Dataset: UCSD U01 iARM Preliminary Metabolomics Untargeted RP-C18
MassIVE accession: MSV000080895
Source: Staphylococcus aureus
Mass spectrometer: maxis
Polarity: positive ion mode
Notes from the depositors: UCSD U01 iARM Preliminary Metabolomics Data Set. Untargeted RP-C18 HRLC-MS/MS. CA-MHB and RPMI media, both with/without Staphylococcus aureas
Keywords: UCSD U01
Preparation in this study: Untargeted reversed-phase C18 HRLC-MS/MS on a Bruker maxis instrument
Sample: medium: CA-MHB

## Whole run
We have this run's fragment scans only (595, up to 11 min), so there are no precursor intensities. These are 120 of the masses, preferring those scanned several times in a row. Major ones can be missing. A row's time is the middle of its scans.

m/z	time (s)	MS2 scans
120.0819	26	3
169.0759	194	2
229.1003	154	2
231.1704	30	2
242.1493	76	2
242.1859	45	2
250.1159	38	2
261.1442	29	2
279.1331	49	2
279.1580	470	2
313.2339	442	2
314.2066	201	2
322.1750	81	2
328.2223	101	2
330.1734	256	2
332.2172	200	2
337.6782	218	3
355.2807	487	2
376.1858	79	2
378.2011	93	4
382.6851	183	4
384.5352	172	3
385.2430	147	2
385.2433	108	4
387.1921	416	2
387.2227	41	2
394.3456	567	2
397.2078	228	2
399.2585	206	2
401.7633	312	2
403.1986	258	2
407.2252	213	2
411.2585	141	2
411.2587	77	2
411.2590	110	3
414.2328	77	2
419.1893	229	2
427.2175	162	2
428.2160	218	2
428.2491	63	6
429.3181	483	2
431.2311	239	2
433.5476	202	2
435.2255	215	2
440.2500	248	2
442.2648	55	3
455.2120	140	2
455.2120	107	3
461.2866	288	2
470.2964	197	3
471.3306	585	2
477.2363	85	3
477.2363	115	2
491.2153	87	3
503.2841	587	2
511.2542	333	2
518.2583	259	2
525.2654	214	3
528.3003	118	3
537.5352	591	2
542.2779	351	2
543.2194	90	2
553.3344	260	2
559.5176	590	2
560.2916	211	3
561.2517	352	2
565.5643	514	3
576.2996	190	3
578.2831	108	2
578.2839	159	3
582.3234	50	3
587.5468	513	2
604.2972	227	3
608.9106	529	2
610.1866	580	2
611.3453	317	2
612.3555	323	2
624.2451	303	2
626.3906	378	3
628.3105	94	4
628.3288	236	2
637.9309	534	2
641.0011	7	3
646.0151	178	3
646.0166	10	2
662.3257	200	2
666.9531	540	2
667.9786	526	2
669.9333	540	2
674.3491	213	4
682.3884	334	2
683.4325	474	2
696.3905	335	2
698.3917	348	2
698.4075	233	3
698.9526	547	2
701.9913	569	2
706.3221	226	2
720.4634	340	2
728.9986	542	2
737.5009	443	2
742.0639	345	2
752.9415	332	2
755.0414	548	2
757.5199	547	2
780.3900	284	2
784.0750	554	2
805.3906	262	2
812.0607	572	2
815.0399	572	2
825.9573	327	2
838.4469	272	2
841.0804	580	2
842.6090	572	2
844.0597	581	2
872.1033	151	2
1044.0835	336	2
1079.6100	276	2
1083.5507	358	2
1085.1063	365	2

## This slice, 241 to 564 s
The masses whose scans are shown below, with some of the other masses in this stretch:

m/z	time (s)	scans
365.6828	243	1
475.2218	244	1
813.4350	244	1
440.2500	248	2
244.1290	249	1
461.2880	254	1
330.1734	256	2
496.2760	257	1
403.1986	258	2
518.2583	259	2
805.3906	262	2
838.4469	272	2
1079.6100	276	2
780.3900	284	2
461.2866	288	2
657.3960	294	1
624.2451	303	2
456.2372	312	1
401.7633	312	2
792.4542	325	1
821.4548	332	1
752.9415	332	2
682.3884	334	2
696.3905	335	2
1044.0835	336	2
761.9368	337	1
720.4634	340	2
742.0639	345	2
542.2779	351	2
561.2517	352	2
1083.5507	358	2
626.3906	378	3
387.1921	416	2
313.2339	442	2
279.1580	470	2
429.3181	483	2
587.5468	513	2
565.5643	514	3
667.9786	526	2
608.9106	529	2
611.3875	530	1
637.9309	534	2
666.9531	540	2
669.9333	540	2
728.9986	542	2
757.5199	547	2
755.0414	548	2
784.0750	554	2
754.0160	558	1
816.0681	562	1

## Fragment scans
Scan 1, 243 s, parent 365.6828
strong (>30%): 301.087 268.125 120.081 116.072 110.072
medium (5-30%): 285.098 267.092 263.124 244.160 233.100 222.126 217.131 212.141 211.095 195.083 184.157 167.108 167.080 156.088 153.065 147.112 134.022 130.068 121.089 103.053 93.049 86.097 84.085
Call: Small ions: 147.112 C6H15N2O2+, 116.072 C5H10NO2+, 86.097 C5H12N+. No confident formula. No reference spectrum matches.

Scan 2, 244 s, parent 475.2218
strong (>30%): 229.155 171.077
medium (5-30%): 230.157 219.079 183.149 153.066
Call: Ion formula C20H35N4O7S+; adduct and structure open. Confidence 1.00.
Peak assignments: 229.155 C11H21N2O3+; 183.149 C10H19N2O+; 171.077 C7H11N2O3+; 153.066 C7H9N2O2+

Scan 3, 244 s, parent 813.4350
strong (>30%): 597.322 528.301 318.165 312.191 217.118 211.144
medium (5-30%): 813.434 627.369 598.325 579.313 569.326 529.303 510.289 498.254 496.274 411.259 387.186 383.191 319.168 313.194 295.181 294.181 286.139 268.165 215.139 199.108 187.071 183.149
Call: Ion C36H61N8O13+, likely [M+H]+ of C36H60N8O13; structure open. Confidence 0.81.
Peak assignments: 813.434 C36H61N8O13+ precursor; 199.108 C9H15N2O3+; 183.149 C10H19N2O+

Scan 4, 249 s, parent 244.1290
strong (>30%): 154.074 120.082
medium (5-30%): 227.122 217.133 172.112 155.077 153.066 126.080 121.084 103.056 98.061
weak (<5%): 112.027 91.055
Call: Mass differences fit C3H9NO2 to 153.066. Small ions: 120.082 C8H10N+. Formula candidates: C10H18N3O4+, score 0.33. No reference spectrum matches.

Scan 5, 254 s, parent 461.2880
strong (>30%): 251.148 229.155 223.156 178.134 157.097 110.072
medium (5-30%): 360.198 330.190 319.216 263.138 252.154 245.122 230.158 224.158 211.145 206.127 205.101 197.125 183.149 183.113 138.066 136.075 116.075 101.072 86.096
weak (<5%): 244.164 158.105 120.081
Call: Best ion formula, uncertain: C23H37N6O4+. Confidence 0.57.
Peak assignments: 330.190 C17H24N5O2+ (loss of C6H13NO2); 263.138 C14H19N2O3+ (loss of C9H18N4O); 251.148 C7H19N6O4+; 244.164 C11H22N3O3+; 229.155 C11H21N2O3+; 223.156 C11H19N4O+; 211.145 C11H19N2O2+; 206.127 C6H16N5O3+; 205.101 C16H13+; 197.125 C5H17N4O4+; 183.149 C10H19N2O+; 183.113 C9H15N2O2+; 178.134 C10H16N3+; 158.105 C5H12N5O+; 157.097 C7H13N2O2+; 138.066 C6H8N3O+; 120.081 C8H10N+; 110.072 C5H8N3+; 101.072 C4H9N2O+; 86.096 C5H12N+

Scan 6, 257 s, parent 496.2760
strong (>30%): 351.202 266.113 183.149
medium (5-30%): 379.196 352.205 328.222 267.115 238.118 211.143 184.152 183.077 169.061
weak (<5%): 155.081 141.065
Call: Ion C23H38N5O7+, likely [M+H]+ of C23H37N5O7; structure open. Confidence 0.99.
Peak assignments: 379.196 C18H27N4O5+ (loss of C5H11NO2); 351.202 C17H27N4O4+ (loss of C6H11NO3); 183.149 C10H19N2O+; 183.077 C8H11N2O3+; 169.061 C7H9N2O3+; 155.081 C7H11N2O2+; 141.065 C6H9N2O2+
Structure candidates for C23H37N5O7 [M+H]+, most likely first: CCC(C)C(NC(=O)C1CCCN1C(=O)CNC(=O)C1CCC(=O)N1)C(=O)NC(C(=O)O)C(C)C (in silico) (0.15); CC(C)CC(NC(=O)C1CCCN1C(=O)CNC(=O)C1CCC(=O)N1)C(=O)NC(C(=O)O)C(C)C (in silico) (0.04); other (0.81)

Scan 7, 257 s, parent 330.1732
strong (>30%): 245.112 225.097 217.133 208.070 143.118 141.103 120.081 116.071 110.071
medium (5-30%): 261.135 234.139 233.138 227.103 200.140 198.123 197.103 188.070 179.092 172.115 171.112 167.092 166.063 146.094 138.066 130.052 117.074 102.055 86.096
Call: Small ions: 116.071 C5H10NO2+, 102.055 C4H8NO2+, 86.096 C5H12N+. No confident formula. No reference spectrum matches.

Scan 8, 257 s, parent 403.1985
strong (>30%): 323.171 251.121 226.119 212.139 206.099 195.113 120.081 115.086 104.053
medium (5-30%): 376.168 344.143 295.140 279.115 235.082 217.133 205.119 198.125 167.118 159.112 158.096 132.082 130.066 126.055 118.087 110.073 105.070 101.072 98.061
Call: Small ions: 118.087 C5H12NO2+, 115.086 C5H11N2O+, 101.072 C4H9N2O+. Formula candidates: C20H27N4O5+, score 0.17. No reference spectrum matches.

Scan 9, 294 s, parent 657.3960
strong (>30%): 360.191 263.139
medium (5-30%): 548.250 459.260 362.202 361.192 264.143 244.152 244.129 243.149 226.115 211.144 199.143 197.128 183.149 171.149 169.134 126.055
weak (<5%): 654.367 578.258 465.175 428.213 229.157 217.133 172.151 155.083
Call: Tentatively CC(C)C(N)C(=O)NC(C(=O)NC(C(=O)N1CCCC1C(=O)N1CCCC1C(=O)NC(Cc1ccccc1)C(=O)O)C(C)C)C(C)C or a related isomer (C34H52N6O7, [M+H]+). Confidence 0.69.
Peak assignments: 244.129 C10H18N3O4+; 226.115 C5H16N5O5+; 217.133 C13H17N2O+; 211.144 C11H19N2O2+; 183.149 C10H19N2O+; 171.149 C9H19N2O+; 169.134 C9H17N2O+; 155.083 C7H11N2O2+; 126.055 C6H8NO2+

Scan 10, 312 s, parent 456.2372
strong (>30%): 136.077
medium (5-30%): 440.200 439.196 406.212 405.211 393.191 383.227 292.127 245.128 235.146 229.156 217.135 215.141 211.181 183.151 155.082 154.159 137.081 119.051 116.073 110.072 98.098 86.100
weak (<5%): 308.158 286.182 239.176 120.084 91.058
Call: Small ions: 154.159 C10H20N+, 116.073 C5H10NO2+, 98.098 C6H12N+. No confident formula. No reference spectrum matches.

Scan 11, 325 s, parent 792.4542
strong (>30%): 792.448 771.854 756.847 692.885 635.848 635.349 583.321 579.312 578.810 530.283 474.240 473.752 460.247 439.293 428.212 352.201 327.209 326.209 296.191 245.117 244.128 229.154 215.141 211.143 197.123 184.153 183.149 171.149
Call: Best ion formula, uncertain: C40H63N7NaO8+. Another ion of the same compound would help confirm this. Confidence 0.57.

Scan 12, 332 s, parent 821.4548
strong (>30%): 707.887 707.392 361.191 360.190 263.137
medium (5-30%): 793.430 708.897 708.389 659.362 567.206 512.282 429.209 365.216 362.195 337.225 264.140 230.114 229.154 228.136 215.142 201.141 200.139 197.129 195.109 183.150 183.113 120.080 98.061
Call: Mass differences fit C2H4 to 793.430. No confident formula. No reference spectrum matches.

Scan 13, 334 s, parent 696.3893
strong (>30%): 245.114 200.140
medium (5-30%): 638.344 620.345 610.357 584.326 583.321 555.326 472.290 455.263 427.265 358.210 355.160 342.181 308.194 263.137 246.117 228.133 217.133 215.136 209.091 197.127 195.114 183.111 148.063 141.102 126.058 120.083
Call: No confident formula. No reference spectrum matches.

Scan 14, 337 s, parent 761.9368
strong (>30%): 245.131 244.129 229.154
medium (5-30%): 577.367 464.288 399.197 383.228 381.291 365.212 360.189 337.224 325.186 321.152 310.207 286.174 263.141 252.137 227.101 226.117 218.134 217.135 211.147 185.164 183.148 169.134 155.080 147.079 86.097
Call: Small ions: 86.097 C5H12N+. No confident formula. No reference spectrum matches.

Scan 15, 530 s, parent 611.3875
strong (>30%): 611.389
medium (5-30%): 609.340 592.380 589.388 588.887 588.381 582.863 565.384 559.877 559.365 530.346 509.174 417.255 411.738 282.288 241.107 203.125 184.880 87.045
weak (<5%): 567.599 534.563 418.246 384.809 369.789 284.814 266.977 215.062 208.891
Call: Mass differences fit CH2O2 to 565.384. Small ions: 87.045 C4H7O2+. No confident formula. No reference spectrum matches.

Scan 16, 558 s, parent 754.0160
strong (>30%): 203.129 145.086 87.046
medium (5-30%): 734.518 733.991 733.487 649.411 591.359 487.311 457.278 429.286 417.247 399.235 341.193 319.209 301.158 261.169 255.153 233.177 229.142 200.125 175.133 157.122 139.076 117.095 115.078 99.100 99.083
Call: Small ions: 115.078 C6H11O2+, 99.083 C6H11O+, 87.046 C4H7O2+. No confident formula. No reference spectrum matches.

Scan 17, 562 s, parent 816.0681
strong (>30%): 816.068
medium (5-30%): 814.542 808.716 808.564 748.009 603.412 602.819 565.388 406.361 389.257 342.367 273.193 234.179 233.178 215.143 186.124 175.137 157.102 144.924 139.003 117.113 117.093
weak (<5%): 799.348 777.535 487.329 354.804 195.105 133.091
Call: Mass differences fit C5H8 to 748.009. Small ions: 117.113 C4H13N4+. No confident formula. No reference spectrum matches.

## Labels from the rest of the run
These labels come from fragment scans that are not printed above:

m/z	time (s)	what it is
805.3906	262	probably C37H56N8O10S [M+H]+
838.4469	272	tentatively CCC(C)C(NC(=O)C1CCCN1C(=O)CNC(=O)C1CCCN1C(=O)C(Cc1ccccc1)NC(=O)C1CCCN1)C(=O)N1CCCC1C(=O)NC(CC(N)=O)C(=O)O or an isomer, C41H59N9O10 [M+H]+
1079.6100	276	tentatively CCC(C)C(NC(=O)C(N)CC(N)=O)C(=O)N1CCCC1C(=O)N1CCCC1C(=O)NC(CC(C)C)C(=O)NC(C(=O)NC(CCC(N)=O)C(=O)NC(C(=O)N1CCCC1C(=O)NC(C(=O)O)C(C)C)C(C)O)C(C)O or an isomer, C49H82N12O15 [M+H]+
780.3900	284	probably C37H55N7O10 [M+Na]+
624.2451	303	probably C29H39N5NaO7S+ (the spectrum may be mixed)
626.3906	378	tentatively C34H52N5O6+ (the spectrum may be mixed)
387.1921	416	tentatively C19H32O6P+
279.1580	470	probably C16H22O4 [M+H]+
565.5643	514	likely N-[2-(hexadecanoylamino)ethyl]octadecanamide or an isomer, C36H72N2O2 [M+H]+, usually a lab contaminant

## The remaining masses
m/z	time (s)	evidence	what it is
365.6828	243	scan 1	unassigned
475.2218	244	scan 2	C20H35N4O7S+
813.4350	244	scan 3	probably C36H60N8O13 [M+H]+
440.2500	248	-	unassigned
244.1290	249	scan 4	unassigned
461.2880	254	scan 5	tentatively C23H37N6O4+
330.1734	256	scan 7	unassigned
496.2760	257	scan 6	probably C23H37N5O7 [M+H]+
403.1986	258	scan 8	unassigned
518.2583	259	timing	probably [M+Na]+ of the molecule that gives 496.2760 (C23H37N5O7)
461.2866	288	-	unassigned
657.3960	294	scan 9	tentatively CC(C)C(N)C(=O)NC(C(=O)NC(C(=O)N1CCCC1C(=O)N1CCCC1C(=O)NC(Cc1ccccc1)C(=O)O)C(C)C)C(C)C or an isomer, C34H52N6O7 [M+H]+
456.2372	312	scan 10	unassigned
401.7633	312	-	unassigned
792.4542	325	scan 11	tentatively C40H63N7NaO8+
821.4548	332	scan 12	unassigned
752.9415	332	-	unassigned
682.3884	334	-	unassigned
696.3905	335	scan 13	unassigned
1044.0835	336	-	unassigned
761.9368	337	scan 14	unassigned
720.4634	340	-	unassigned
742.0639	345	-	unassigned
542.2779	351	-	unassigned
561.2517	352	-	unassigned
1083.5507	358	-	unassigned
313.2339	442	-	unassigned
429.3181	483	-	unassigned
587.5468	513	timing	probably [M+Na]+ of the molecule that gives 565.5643 (likely N-[2-(hexadecanoylamino)ethyl]octadecanamide or an isomer), usually a lab contaminant
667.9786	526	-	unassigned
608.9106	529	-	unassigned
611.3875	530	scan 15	unassigned
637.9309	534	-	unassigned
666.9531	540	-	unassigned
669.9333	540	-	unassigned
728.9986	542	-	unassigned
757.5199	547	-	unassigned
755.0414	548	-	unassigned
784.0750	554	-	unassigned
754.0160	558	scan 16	unassigned
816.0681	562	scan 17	unassigned

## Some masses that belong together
- At 257 s, 2 masses probably come from one molecule, C23H37N5O7: 496.2760 [M+H]+ and 518.2583 [M+Na]+.
- At 514 s, 2 masses probably come from one molecule, likely N-[2-(hexadecanoylamino)ethyl]octadecanamide or an isomer (C36H72N2O2), usually a lab contaminant: 565.5643 [M+H]+ and 587.5468 [M+Na]+.